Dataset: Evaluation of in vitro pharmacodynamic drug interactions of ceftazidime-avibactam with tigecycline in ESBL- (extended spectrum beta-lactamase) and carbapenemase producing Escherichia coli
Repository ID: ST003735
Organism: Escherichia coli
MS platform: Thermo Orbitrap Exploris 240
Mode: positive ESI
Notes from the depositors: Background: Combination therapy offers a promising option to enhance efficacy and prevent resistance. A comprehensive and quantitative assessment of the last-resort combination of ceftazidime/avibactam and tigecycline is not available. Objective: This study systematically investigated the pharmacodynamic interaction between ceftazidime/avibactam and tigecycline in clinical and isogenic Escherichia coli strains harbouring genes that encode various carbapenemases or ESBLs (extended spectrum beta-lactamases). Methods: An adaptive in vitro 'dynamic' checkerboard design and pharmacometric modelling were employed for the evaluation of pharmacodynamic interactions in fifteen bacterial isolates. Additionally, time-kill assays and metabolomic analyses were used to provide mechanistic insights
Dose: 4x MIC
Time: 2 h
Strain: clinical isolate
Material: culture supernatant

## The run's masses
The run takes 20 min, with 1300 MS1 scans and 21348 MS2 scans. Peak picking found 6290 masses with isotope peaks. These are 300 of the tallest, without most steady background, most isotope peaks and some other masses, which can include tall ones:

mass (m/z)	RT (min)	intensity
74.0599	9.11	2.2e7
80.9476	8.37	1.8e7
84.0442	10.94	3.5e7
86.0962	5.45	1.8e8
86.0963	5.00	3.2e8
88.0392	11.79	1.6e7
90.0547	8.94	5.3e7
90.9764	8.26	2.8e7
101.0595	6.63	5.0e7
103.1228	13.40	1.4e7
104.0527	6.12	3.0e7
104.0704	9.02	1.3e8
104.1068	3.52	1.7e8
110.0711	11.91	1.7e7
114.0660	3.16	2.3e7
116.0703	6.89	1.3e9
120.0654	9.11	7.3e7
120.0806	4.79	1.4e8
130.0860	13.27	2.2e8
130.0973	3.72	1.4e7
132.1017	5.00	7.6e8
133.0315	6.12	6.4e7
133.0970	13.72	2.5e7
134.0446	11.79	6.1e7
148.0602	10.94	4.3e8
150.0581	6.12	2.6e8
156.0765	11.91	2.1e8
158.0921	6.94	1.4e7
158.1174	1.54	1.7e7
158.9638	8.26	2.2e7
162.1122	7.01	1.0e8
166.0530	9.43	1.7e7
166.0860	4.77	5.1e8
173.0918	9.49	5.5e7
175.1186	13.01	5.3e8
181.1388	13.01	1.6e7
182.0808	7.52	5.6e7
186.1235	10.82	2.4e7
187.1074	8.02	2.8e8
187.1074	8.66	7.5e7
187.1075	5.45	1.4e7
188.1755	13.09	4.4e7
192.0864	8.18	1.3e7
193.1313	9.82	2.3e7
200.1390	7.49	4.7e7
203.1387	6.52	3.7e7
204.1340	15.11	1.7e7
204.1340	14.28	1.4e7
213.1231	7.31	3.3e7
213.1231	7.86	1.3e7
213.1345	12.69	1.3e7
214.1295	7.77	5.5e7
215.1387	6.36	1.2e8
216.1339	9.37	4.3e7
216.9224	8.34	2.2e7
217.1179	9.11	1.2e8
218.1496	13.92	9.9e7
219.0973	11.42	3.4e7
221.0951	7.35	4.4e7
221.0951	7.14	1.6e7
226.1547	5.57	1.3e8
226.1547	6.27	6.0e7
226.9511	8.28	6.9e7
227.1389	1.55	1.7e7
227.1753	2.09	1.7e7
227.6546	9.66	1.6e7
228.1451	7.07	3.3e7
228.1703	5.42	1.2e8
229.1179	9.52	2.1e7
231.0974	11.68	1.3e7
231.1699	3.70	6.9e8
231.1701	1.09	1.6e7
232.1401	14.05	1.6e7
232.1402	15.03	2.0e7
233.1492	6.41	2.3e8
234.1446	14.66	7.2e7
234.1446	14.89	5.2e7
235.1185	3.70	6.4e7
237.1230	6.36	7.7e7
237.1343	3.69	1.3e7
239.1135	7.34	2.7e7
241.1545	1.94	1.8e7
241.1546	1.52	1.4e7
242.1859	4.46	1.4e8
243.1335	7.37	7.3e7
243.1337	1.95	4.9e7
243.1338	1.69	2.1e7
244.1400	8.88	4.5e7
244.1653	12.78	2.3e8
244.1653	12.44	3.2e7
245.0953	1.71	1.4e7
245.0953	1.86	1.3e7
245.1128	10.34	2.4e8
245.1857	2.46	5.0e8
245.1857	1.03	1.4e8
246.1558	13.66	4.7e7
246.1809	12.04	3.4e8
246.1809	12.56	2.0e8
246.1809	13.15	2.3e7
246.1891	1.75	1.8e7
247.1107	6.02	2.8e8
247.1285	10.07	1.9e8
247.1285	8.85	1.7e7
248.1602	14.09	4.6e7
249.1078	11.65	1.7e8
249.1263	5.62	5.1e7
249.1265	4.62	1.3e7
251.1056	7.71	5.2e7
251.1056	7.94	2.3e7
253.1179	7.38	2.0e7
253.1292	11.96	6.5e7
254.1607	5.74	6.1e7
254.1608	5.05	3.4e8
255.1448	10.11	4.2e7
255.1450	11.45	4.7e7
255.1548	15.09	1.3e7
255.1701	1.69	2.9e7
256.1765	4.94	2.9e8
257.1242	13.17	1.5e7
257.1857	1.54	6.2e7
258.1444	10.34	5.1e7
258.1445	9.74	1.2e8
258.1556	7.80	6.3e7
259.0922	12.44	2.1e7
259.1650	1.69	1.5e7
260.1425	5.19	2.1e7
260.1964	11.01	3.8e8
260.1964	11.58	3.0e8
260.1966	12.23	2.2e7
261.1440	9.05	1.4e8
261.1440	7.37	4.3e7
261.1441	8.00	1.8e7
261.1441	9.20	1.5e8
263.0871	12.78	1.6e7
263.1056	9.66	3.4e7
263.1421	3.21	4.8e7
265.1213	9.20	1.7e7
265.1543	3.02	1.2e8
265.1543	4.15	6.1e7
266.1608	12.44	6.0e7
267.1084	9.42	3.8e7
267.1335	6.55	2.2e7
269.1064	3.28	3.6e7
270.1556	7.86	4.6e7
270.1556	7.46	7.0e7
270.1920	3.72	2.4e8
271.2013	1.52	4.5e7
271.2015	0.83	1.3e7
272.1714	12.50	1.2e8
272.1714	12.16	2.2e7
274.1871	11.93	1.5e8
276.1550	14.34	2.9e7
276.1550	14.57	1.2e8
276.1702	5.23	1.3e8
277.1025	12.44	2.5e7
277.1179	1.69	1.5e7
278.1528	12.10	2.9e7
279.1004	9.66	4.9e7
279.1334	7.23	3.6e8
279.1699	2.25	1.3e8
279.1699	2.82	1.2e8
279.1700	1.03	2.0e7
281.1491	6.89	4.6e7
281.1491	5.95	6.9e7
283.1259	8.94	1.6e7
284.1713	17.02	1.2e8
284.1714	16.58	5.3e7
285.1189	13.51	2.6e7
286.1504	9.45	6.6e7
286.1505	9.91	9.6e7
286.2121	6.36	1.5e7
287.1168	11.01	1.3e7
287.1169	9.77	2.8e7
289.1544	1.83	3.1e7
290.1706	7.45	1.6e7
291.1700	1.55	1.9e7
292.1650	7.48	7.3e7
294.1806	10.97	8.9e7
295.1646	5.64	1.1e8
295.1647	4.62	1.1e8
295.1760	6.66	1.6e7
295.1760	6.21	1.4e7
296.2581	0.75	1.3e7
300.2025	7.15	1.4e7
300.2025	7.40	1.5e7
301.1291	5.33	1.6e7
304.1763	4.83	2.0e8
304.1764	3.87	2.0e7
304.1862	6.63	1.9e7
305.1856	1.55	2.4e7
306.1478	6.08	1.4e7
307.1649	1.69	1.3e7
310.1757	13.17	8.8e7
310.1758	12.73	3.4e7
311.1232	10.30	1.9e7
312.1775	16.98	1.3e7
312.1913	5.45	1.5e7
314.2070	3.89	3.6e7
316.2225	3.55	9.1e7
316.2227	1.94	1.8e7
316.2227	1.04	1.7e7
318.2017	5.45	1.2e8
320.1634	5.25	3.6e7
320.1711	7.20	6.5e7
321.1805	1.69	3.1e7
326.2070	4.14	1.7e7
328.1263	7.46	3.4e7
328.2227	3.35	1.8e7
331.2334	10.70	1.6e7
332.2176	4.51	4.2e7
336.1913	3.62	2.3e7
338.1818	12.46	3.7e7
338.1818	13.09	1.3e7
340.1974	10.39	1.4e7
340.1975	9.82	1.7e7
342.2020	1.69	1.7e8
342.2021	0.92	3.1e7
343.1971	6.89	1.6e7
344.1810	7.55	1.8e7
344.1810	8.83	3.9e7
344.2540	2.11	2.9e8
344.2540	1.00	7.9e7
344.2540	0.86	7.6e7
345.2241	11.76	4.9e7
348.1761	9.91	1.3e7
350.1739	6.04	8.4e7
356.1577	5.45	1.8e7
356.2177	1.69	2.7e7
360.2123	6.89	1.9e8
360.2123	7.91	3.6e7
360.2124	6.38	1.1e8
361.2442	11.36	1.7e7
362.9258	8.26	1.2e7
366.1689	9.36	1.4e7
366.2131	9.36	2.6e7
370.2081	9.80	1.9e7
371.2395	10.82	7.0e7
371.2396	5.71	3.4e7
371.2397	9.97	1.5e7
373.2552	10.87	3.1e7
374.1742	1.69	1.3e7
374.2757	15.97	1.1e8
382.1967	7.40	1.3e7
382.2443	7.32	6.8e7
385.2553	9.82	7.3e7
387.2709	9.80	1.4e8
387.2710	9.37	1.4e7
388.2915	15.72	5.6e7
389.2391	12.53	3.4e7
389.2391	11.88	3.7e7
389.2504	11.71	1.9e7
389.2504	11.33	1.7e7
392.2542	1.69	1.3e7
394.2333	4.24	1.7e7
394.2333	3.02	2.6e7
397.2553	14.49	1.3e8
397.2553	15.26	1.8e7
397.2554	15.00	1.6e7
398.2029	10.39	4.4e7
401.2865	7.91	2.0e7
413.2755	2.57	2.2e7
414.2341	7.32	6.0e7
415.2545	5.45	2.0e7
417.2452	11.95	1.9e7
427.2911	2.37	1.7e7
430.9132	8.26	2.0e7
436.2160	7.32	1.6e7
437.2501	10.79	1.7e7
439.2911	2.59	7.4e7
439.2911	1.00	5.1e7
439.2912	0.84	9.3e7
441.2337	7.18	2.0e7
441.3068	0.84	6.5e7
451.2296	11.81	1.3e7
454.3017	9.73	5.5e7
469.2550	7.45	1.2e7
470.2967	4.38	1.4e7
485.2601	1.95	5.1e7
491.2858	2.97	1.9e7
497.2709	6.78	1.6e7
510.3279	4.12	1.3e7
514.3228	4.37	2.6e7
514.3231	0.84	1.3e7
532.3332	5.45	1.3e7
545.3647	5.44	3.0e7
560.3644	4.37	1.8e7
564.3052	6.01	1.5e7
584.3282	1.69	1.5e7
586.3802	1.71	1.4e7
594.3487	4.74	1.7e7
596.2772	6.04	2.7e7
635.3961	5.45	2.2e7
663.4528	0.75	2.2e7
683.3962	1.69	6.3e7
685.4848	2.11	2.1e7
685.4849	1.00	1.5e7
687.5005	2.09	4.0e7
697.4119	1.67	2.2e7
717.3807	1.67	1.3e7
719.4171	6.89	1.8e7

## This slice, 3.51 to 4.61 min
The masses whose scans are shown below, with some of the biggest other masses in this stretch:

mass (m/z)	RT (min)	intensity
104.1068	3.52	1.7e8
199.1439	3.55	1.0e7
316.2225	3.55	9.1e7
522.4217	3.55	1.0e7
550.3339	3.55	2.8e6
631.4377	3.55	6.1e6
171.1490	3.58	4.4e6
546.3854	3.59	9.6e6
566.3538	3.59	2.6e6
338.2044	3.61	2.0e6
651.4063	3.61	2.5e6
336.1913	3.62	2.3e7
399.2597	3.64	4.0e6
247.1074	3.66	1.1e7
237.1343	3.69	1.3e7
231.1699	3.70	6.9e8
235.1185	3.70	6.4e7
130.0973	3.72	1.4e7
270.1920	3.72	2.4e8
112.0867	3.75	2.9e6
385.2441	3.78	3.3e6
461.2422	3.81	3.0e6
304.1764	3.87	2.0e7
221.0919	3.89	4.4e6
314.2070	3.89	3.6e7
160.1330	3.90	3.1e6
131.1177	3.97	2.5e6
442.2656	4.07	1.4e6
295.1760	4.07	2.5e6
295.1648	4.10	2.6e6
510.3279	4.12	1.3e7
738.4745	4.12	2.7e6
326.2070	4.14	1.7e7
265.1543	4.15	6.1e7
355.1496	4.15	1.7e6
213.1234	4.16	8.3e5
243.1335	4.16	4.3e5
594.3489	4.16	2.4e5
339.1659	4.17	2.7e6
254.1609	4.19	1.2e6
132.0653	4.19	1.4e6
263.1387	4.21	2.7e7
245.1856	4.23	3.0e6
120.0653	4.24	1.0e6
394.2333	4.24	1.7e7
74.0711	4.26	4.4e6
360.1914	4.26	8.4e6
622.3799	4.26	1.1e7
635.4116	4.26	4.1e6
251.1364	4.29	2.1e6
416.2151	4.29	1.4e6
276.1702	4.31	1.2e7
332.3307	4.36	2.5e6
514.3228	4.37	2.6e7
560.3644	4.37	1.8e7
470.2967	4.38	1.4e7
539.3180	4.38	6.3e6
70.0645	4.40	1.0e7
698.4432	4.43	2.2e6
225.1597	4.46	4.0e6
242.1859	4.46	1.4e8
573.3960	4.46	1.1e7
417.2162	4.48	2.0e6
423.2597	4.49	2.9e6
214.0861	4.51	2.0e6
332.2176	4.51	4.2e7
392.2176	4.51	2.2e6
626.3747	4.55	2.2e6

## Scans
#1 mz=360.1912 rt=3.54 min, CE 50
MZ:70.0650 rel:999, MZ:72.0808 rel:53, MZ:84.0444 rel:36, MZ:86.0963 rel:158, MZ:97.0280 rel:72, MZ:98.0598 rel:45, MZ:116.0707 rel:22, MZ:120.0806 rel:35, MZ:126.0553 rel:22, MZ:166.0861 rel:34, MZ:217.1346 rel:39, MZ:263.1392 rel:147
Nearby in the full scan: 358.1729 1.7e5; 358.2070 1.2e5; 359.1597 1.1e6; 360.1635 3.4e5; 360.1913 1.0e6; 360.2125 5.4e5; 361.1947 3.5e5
[M+H]+ of C19H25N3O4; probably Pro-Pro-Phe, O=C(O)C(Cc1ccccc1)NC(=O)C1CCCN1C(=O)C1CCCN1 or a near isomer. Estimated probability 0.73.
Peak formulas, by exact mass: 70.0650 C4H8N+; 72.0808 C4H10N+; 86.0963 C5H12N+; 97.0280 C5H5O2+; 98.0598 C5H8NO+; 263.1392 C14H19N2O3+ (loss of C5H7NO)

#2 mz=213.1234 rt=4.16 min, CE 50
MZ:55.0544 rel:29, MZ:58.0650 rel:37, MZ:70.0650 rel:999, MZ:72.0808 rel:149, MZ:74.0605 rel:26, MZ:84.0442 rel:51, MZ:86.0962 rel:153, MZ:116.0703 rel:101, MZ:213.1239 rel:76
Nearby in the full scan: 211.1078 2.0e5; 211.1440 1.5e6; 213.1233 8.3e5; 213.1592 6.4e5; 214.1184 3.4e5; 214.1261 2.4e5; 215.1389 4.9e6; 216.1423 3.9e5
Fragments with one fitting formula: 116.0703 C5H10NO2+, 86.0962 C5H12N+, 84.0442 C4H6NO+, 72.0808 C4H10N+, 70.0650 C4H8N+. Commonly read as 86.0962 (leucine or isoleucine immonium), 70.0650 (proline immonium), though other structures fit. No confident formula. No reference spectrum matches.

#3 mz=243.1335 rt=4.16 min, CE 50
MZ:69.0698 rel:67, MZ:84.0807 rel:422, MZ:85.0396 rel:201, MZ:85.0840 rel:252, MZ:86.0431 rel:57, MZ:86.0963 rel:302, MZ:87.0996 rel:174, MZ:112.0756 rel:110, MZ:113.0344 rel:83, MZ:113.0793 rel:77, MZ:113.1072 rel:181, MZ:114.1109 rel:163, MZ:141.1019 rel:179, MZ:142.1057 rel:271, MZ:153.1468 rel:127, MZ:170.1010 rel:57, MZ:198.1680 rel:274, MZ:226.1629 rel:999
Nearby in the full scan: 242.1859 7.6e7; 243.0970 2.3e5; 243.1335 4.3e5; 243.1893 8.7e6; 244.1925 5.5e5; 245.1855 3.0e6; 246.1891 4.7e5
Ion formula C11H19N2O4+; adduct and structure open. A better scan would help confirm this. Some main peaks are unassigned, so the spectrum may be mixed. The spectrum may be mixed.

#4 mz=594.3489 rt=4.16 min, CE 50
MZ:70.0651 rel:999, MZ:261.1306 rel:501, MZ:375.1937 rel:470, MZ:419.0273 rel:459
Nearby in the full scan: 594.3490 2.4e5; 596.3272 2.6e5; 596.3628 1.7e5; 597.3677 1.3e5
Best ion formula, uncertain: C29H48N5O8+. This ion alone may not settle the call.

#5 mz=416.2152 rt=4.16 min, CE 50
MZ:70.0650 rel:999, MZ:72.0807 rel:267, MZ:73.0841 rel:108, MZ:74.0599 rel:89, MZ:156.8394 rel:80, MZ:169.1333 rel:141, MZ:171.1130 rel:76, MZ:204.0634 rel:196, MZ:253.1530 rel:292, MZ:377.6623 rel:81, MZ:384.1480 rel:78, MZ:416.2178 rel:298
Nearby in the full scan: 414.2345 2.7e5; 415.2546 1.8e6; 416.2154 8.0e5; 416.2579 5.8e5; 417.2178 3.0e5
Ion C20H31N3NaO5+, likely [M+Na]+ of C20H31N3O5; structure open. Estimated probability 0.85. Class: Polypeptides.
Peak formulas, by exact mass: 70.0650 C4H8N+; 72.0807 C4H10N+; 74.0599 C3H8NO+; 169.1333 C9H17N2O+; 171.1130 C8H15N2O2+; 204.0634 C9H11NNaO3+; 253.1530 C11H22N2NaO3+; 416.2178 C20H31N3NaO5+ precursor

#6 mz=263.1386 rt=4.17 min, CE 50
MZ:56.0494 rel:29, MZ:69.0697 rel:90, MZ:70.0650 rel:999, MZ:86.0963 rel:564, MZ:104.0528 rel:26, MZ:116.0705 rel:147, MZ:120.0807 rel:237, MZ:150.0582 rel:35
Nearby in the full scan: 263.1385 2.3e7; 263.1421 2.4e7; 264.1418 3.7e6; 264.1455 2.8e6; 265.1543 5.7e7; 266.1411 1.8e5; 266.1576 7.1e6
Best ion formula, uncertain: C14H19N2O3+. A better scan would help confirm this. Estimated probability 0.79. The spectrum may be mixed.
Peak formulas, by exact mass: 69.0697 C5H9+; 70.0650 C4H8N+; 86.0963 C5H12N+; 116.0705 C5H10NO2+; 120.0807 C8H10N+

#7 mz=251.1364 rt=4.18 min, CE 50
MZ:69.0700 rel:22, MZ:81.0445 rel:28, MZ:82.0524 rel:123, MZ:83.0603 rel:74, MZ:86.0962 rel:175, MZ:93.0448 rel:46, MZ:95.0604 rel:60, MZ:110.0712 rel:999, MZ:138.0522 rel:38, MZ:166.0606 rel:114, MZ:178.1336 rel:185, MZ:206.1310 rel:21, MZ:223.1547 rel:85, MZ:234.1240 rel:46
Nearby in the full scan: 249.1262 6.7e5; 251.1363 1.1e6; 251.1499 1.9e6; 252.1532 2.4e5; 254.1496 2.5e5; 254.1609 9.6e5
Ion formula C11H20N2NaO3+; adduct and structure open. This ion alone may not settle the call. The spectrum may be mixed.

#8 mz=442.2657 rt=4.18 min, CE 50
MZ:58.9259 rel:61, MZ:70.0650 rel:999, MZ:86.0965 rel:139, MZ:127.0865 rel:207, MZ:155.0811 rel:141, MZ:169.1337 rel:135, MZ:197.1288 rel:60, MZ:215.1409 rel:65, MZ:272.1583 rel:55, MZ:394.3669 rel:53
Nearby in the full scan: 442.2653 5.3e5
Tentatively CC(C)CC(N)C(=O)N1CCCC1C(=O)NCC(=O)NC(C(=O)NCC(=O)O)C(C)C or a related isomer (C20H35N5O6, [M+H]+). Estimated probability 0.51. Class: Polypeptides.
Peak formulas, by exact mass: 70.0650 C4H8N+; 86.0965 C5H12N+; 127.0865 C6H11N2O+; 155.0811 C7H11N2O2+; 169.1337 C9H17N2O+; 197.1288 C10H17N2O2+

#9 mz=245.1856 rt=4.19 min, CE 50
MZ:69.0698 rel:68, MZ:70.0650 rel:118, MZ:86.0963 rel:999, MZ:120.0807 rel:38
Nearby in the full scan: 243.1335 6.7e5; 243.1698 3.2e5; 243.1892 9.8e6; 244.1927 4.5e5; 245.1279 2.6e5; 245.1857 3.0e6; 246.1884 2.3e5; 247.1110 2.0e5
Tentatively H-Leu-Ile-OH, CCC(C)C(NC(=O)C(N)CC(C)C)C(=O)O or a related isomer (C12H24N2O3, [M+H]+). Estimated probability 0.57. Class: Carboxylic acids and derivatives.
Peak formulas, by exact mass: 69.0698 C5H9+; 70.0650 C4H8N+; 86.0963 C5H12N+

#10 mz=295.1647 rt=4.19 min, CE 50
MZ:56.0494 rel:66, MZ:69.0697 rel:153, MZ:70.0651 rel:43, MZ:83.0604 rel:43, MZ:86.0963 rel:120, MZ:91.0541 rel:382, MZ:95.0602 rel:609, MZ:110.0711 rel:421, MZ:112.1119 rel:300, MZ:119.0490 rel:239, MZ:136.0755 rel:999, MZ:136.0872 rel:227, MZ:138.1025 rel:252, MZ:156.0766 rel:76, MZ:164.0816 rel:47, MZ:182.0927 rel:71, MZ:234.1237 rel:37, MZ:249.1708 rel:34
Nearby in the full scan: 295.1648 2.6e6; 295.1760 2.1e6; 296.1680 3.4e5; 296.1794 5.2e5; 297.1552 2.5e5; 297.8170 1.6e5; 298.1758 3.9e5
Tentatively H-Tyr-Ile-OH, CCC(C)C(NC(=O)C(N)Cc1ccc(O)cc1)C(=O)O or a related isomer (C15H22N2O4, [M+H]+). Estimated probability 0.61. Class: Carboxylic acids and derivatives.
Peak formulas, by exact mass: 56.0494 C3H6N+; 69.0697 C5H9+; 70.0651 C4H8N+; 83.0604 C4H7N2+; 86.0963 C5H12N+; 91.0541 C7H7+; 95.0602 C5H7N2+; 112.1119 C7H14N+; 119.0490 C8H7O+; 136.0755 C8H10NO+; 136.0872 C9H12O+•
Possible structures for C15H22N2O4 [M+H]+ (probability): H-Tyr-Ile-OH, CCC(C)C(NC(=O)C(N)Cc1ccc(O)cc1)C(=O)O 25%; H-Tyr-Leu-OH, CC(C)CC(NC(=O)C(N)Cc1ccc(O)cc1)C(=O)O 7%; other 68%

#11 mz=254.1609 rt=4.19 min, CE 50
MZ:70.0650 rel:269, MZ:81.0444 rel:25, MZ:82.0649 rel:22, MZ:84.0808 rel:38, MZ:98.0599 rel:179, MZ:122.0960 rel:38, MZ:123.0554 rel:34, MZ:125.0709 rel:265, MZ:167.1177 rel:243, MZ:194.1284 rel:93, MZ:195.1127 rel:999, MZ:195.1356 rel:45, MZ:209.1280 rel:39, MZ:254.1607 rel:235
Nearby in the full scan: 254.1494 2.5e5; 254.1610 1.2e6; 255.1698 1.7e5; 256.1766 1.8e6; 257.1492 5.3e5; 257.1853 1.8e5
Tentatively Verpacamide A, NC(N)=NCCCC1NC(=O)C2CCCN2C1=O or a related isomer (C11H19N5O2, [M+H]+). Estimated probability 0.66.
Peak formulas, by exact mass: 70.0650 C4H8N+; 98.0599 C5H8NO+; 125.0709 C6H9N2O+; 167.1177 C9H15N2O+ (loss of C2H5N3O); 194.1284 C10H16N3O+ (loss of CH4N2O); 195.1127 C10H15N2O2+ (loss of CH5N3); 254.1607 C11H20N5O2+ precursor

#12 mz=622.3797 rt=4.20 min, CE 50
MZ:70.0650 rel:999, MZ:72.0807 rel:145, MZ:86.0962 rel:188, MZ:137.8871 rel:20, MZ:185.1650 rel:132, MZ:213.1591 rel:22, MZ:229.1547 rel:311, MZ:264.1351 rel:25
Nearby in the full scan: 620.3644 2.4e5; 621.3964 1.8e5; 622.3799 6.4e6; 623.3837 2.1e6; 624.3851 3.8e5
Fragments with one fitting formula: 86.0962 C5H12N+, 72.0807 C4H10N+, 70.0650 C4H8N+. Commonly read as 86.0962 (leucine or isoleucine immonium), 70.0650 (proline immonium), though other structures fit. No confident formula. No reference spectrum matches.

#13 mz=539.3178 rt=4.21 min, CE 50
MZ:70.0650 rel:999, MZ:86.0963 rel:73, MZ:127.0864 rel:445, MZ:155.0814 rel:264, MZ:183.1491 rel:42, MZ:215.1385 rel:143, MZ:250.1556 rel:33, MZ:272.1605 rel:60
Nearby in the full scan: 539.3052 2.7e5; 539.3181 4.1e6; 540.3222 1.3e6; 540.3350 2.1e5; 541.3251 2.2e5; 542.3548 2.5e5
Tentatively CCC(C)C(NC(=O)C1CCCN1C(=O)CN)C(=O)NCC(=O)N1CCCC1C(=O)NC(C(=O)O)C(C)C or a related isomer (C25H42N6O7, [M+H]+). Estimated probability 0.52.
Peak formulas, by exact mass: 70.0650 C4H8N+; 86.0963 C5H12N+; 127.0864 C6H11N2O+; 155.0814 C7H11N2O2+; 183.1491 C10H19N2O+; 215.1385 C10H19N2O3+; 272.1605 C12H22N3O4+
Possible structures for C25H42N6O7 [M+H]+ (probability): CCC(C)C(NC(=O)C1CCCN1C(=O)CN)C(=O)NCC(=O)N1CCCC1C(=O)NC(C(=O)O)C(C)C 24%; CC(C)CC(NC(=O)C1CCCN1C(=O)CN)C(=O)NCC(=O)N1CCCC1C(=O)NC(C(=O)O)C(C)C (in silico) 5%; other 71%

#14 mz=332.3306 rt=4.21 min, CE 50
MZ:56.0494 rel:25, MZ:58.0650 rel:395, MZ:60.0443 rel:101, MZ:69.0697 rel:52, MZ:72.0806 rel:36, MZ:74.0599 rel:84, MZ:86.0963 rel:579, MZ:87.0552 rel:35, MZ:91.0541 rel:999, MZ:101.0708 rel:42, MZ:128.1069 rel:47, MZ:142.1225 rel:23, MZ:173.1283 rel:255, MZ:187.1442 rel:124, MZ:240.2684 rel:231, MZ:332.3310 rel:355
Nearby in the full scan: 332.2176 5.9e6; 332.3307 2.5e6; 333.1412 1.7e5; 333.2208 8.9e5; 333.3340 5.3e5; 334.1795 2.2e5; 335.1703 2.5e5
[M]+ of C23H42N; probably Benzyl-dimethyl-tetradecylammonium, CCCCCCCCCCCCCC[N+](C)(C)Cc1ccccc1 or a near isomer. Estimated probability 0.79. Class: Benzene and substituted derivatives. The spectrum may be mixed.
Peak formulas, by exact mass: 58.0650 C3H8N+; 69.0697 C5H9+; 86.0963 C5H12N+; 91.0541 C7H7+; 240.2684 C16H34N+ (loss of C7H8); 332.3310 C23H42N+ precursor

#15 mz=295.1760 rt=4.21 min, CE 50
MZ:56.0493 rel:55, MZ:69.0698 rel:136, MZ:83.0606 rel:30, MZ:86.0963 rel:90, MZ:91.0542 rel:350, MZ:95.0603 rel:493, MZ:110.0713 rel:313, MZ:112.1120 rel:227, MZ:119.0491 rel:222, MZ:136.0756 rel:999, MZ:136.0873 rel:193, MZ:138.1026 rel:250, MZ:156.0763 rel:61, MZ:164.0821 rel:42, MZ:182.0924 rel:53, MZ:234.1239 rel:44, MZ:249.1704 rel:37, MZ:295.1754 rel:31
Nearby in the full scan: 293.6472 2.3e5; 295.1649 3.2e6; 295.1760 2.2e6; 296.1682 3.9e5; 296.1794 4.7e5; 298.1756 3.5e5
Best ion formula, uncertain: C14H23N4O3+. Estimated probability 0.64. The spectrum may be mixed.
Peak formulas, by exact mass: 56.0493 C3H6N+; 69.0698 C5H9+; 86.0963 C5H12N+; 91.0542 C7H7+; 95.0603 C5H7N2+; 110.0713 C5H8N3+; 112.1120 C7H14N+; 119.0491 C8H7O+; 136.0756 C8H10NO+; 136.0873 C7H10N3+; 138.1026 C7H12N3+; 156.0763 C6H10N3O2+; 164.0821 C8H10N3O+; 182.0924 C8H12N3O2+; 234.1239 C12H16N3O2+ (loss of C2H7NO); 295.1754 C14H23N4O3+ precursor

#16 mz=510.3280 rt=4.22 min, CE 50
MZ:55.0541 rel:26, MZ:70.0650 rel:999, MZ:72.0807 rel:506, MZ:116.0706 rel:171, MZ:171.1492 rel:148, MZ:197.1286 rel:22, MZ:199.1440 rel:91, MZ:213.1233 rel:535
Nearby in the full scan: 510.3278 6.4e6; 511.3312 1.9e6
Tentatively CC(C)C(N)C(=O)NC(C(=O)NC(C(=O)N1CCCC1C(=O)N1CCCC1C(=O)O)C(C)C)C(C)C or a related isomer (C25H43N5O6, [M+H]+). Estimated probability 0.53. Class: Polypeptides.
Peak formulas, by exact mass: 70.0650 C4H8N+; 72.0807 C4H10N+; 116.0706 C5H10NO2+; 171.1492 C9H19N2O+; 199.1440 C10H19N2O2+; 213.1233 C10H17N2O3+
Possible structures for C25H43N5O6 [M+H]+ (probability): CC(C)C(N)C(=O)NC(C(=O)NC(C(=O)N1CCCC1C(=O)N1CCCC1C(=O)O)C(C)C)C(C)C 47%; other 53%

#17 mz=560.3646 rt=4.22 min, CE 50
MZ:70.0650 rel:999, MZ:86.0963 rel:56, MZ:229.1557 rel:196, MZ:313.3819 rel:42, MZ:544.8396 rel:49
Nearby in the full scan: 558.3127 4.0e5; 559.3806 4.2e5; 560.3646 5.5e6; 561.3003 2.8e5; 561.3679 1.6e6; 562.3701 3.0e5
Fragments with one fitting formula: 86.0963 C5H12N+, 70.0650 C4H8N+. Commonly read as 70.0650 (proline immonium), though other structures fit. No confident formula. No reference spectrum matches.

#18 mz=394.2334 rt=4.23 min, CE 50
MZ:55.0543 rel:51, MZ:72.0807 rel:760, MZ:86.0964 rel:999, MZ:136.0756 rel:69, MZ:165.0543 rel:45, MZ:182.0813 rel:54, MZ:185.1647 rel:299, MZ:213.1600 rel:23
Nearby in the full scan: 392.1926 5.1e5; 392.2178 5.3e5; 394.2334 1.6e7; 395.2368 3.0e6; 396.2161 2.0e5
Comes out with scan 5, and together they fit one molecule, C20H31N3O5, as [M+Na]+ there and [M+H]+ here. Tentatively Leu-Val-Tyr, CC(C)CC(N)C(=O)NC(C(=O)NC(Cc1ccc(O)cc1)C(=O)O)C(C)C or a related isomer (C20H31N3O5, [M+H]+). Estimated probability 0.53. Class: Polypeptides.
Peak formulas, by exact mass: 55.0543 C4H7+; 72.0807 C4H10N+; 86.0964 C5H12N+; 136.0756 C8H10NO+; 165.0543 C9H9O3+; 182.0813 C9H12NO3+; 185.1647 C10H21N2O+
Possible structures for C20H31N3O5 [M+H]+ (probability): Leu-Val-Tyr, CC(C)CC(N)C(=O)NC(C(=O)NC(Cc1ccc(O)cc1)C(=O)O)C(C)C 41%; Ile-Val-Tyr, CCC(C)C(N)C(=O)NC(C(=O)NC(Cc1ccc(O)cc1)C(=O)O)C(C)C 12%; other 47%

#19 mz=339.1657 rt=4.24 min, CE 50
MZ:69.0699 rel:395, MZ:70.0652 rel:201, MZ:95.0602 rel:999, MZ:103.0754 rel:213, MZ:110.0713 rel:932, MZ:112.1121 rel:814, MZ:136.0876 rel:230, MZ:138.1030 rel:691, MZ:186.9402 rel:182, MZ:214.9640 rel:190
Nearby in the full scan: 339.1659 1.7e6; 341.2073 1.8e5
Best ion formula, uncertain: C15H23N4O5+. Estimated probability 0.73. Class: Carboxylic acids and derivatives.
Peak formulas, by exact mass: 69.0699 C5H9+; 70.0652 C4H8N+; 95.0602 C5H7N2+; 103.0754 C5H11O2+; 110.0713 C5H8N3+; 112.1121 C7H14N+; 136.0876 C7H10N3+; 138.1030 C7H12N3+

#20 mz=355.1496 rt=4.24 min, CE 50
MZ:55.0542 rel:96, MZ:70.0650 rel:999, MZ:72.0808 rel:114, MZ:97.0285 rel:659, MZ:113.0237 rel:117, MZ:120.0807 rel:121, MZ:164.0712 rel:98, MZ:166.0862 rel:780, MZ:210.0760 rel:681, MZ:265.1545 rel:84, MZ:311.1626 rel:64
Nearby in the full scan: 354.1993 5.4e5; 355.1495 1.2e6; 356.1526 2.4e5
Ion C16H23N2O7+, likely [M+H]+ of C16H22N2O7; structure open. Estimated probability 0.88. Class: Carboxylic acids and derivatives.
Peak formulas, by exact mass: 55.0542 C4H7+; 70.0650 C4H8N+; 72.0808 C4H10N+; 97.0285 C5H5O2+; 113.0237 C5H5O3+; 120.0807 C8H10N+; 164.0712 C9H10NO2+; 166.0862 C9H12NO2+; 210.0760 C10H12NO4+; 265.1545 C14H21N2O3+ (loss of C2H2O4)

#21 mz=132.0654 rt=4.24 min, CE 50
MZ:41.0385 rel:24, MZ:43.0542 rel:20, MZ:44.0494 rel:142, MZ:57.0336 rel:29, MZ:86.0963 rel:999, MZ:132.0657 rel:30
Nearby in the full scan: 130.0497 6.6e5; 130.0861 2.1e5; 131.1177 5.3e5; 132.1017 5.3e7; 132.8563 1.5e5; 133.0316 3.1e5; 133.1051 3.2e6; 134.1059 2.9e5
Ion formula C5H10NO3+; adduct and structure open. Some main peaks are unassigned, so the spectrum may be mixed. The spectrum may be mixed.

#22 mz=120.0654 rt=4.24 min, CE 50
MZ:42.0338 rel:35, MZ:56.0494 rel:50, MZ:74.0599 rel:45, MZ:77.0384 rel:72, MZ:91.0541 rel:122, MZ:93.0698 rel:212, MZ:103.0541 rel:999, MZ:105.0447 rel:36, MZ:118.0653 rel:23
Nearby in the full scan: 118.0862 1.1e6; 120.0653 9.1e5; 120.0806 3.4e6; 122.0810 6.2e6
Ion formula C4H10NO3+; adduct and structure open. The spectrum may be mixed.

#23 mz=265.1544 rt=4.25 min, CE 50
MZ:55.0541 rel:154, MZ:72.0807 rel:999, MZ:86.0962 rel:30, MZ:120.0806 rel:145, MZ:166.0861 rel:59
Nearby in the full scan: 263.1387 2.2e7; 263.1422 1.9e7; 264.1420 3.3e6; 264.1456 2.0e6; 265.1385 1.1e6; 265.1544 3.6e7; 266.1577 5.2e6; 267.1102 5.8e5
[M+H]+ of C14H20N2O3; probably Valylphenylalanine, CC(C)C(N)C(=O)NC(Cc1ccccc1)C(=O)O or a near isomer. Estimated probability 0.86.
Peak formulas, by exact mass: 55.0541 C4H7+; 72.0807 C4H10N+; 120.0806 C8H10N+; 166.0861 C9H12NO2+ (loss of C5H9NO)
Possible structures for C14H20N2O3 [M+H]+ (probability): Valylphenylalanine, CC(C)C(N)C(=O)NC(Cc1ccccc1)C(=O)O 44%; other 56%

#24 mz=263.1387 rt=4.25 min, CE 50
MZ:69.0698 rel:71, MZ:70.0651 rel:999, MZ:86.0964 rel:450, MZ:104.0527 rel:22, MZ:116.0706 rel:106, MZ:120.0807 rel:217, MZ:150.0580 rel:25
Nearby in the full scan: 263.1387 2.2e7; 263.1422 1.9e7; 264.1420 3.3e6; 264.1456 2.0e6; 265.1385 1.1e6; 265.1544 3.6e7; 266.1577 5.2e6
Best ion formula, uncertain: C14H19N2O3+. A better scan would help confirm this. Estimated probability 0.79.
Peak formulas, by exact mass: 69.0698 C5H9+; 70.0651 C4H8N+; 86.0964 C5H12N+; 116.0706 C5H10NO2+; 120.0807 C8H10N+

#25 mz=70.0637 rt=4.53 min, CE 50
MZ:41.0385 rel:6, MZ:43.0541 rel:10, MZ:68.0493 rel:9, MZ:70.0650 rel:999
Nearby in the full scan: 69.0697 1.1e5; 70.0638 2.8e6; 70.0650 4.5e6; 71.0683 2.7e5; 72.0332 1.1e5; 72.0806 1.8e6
Best ion formula, uncertain: C4H8N+. Estimated probability 0.88.
Peak formulas, by exact mass: 41.0385 C3H5+ (loss of CH3N); 43.0541 C3H7+ (loss of HCN); 70.0650 C4H8N+ precursor

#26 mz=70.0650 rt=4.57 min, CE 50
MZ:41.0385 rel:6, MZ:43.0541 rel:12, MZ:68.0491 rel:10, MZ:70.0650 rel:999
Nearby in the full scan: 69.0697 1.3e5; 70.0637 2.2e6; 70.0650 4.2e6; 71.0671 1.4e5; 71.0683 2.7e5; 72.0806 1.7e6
Ion formula C4H8N+; adduct and structure open. Estimated probability 0.99.
Peak formulas, by exact mass: 41.0385 C3H5+ (loss of CH3N); 43.0541 C3H7+ (loss of HCN); 70.0650 C4H8N+ precursor

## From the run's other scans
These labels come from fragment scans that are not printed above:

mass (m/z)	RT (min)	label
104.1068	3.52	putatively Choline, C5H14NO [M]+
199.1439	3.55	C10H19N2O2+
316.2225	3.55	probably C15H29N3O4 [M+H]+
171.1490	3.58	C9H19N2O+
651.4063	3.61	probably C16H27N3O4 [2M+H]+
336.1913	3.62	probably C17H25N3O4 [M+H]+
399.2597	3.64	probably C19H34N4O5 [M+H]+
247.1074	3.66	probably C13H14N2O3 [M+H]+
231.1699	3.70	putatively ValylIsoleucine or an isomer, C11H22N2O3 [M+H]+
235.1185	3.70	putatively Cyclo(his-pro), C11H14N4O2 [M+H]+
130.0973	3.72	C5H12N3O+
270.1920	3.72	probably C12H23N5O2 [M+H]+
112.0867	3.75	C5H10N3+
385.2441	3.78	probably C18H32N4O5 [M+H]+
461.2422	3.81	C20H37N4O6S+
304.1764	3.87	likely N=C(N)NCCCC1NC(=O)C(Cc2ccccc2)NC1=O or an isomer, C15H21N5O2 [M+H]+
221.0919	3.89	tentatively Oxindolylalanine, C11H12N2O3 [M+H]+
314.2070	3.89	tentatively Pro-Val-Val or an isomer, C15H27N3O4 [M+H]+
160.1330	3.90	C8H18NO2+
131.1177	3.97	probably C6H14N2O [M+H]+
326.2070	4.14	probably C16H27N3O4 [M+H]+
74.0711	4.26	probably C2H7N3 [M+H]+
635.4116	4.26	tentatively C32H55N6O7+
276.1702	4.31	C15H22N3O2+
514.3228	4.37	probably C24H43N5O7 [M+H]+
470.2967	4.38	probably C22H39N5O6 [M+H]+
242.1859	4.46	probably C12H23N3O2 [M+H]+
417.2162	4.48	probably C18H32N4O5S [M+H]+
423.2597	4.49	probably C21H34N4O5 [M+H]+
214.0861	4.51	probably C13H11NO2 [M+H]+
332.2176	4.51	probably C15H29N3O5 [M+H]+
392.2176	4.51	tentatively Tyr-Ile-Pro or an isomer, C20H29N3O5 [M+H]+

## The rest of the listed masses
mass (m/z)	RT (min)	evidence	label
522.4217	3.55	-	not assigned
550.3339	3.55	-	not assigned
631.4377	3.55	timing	probably [2M+H]+ of the molecule that gives 316.2225 (C15H29N3O4)
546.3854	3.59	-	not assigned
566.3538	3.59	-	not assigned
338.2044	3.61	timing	probably [M+Na]+ of the molecule that gives 316.2225 (C15H29N3O4)
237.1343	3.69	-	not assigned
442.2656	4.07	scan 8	tentatively CC(C)CC(N)C(=O)N1CCCC1C(=O)NCC(=O)NC(C(=O)NCC(=O)O)C(C)C or an isomer, C20H35N5O6 [M+H]+
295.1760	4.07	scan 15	tentatively C14H23N4O3+ (the spectrum may be mixed)
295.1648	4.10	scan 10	tentatively H-Tyr-Ile-OH or an isomer, C15H22N2O4 [M+H]+
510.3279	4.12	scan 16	tentatively CC(C)C(N)C(=O)NC(C(=O)NC(C(=O)N1CCCC1C(=O)N1CCCC1C(=O)O)C(C)C)C(C)C or an isomer, C25H43N5O6 [M+H]+
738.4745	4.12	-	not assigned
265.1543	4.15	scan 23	likely Valylphenylalanine or an isomer, C14H20N2O3 [M+H]+
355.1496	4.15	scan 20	probably C16H22N2O7 [M+H]+
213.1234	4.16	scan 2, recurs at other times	not assigned (perhaps background, or a peak's tail)
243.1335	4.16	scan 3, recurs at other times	probably C11H19N2O4+ (the spectrum may be mixed) (perhaps background, or a peak's tail)
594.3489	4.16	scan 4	tentatively C29H48N5O8+
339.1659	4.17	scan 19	tentatively C15H23N4O5+
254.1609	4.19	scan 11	tentatively Verpacamide A or an isomer, C11H19N5O2 [M+H]+
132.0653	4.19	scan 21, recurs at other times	probably C5H10NO3+ (the spectrum may be mixed) (perhaps background, or a peak's tail)
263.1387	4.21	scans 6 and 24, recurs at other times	tentatively C14H19N2O3+ (the spectrum may be mixed) (perhaps background, or a peak's tail)
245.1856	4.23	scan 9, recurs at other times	tentatively H-Leu-Ile-OH or an isomer, C12H24N2O3 [M+H]+ (perhaps background, or a peak's tail)
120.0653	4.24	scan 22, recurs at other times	probably C4H10NO3+ (the spectrum may be mixed) (perhaps background, or a peak's tail)
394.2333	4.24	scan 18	tentatively Leu-Val-Tyr or an isomer, C20H31N3O5 [M+H]+
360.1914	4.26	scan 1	likely Pro-Pro-Phe or an isomer, C19H25N3O4 [M+H]+
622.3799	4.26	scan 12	not assigned
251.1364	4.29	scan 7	probably C11H20N2NaO3+ (the spectrum may be mixed)
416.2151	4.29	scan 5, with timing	probably [M+Na]+ of the molecule that gives 394.2333 (tentatively Leu-Val-Tyr or an isomer)
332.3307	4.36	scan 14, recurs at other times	likely Benzyl-dimethyl-tetradecylammonium or an isomer, C23H42N [M]+ (the spectrum may be mixed), usually a lab contaminant (perhaps background, or a peak's tail)
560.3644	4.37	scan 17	not assigned
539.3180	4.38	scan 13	tentatively CCC(C)C(NC(=O)C1CCCN1C(=O)CN)C(=O)NCC(=O)N1CCCC1C(=O)NC(C(=O)O)C(C)C or an isomer, C25H42N6O7 [M+H]+
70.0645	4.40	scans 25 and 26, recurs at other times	tentatively C4H8N+ (perhaps background, or a peak's tail)
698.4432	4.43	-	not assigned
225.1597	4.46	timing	probably [M+H-NH3]+ of the molecule that gives 242.1859 (C12H23N3O2)
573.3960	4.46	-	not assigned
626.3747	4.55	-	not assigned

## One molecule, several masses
- At 3.55 min, 3 masses probably come from one molecule, C15H29N3O4: 316.2225 [M+H]+, 338.2044 [M+Na]+ and 631.4377 [2M+H]+.
- At 4.24 min, 2 masses probably come from one molecule, tentatively Leu-Val-Tyr or an isomer (C20H31N3O5): 394.2333 [M+H]+ and 416.2151 [M+Na]+.
- At 4.46 min, 2 masses probably come from one molecule, C12H23N3O2: 242.1859 [M+H]+ and 225.1597 [M+H-NH3]+.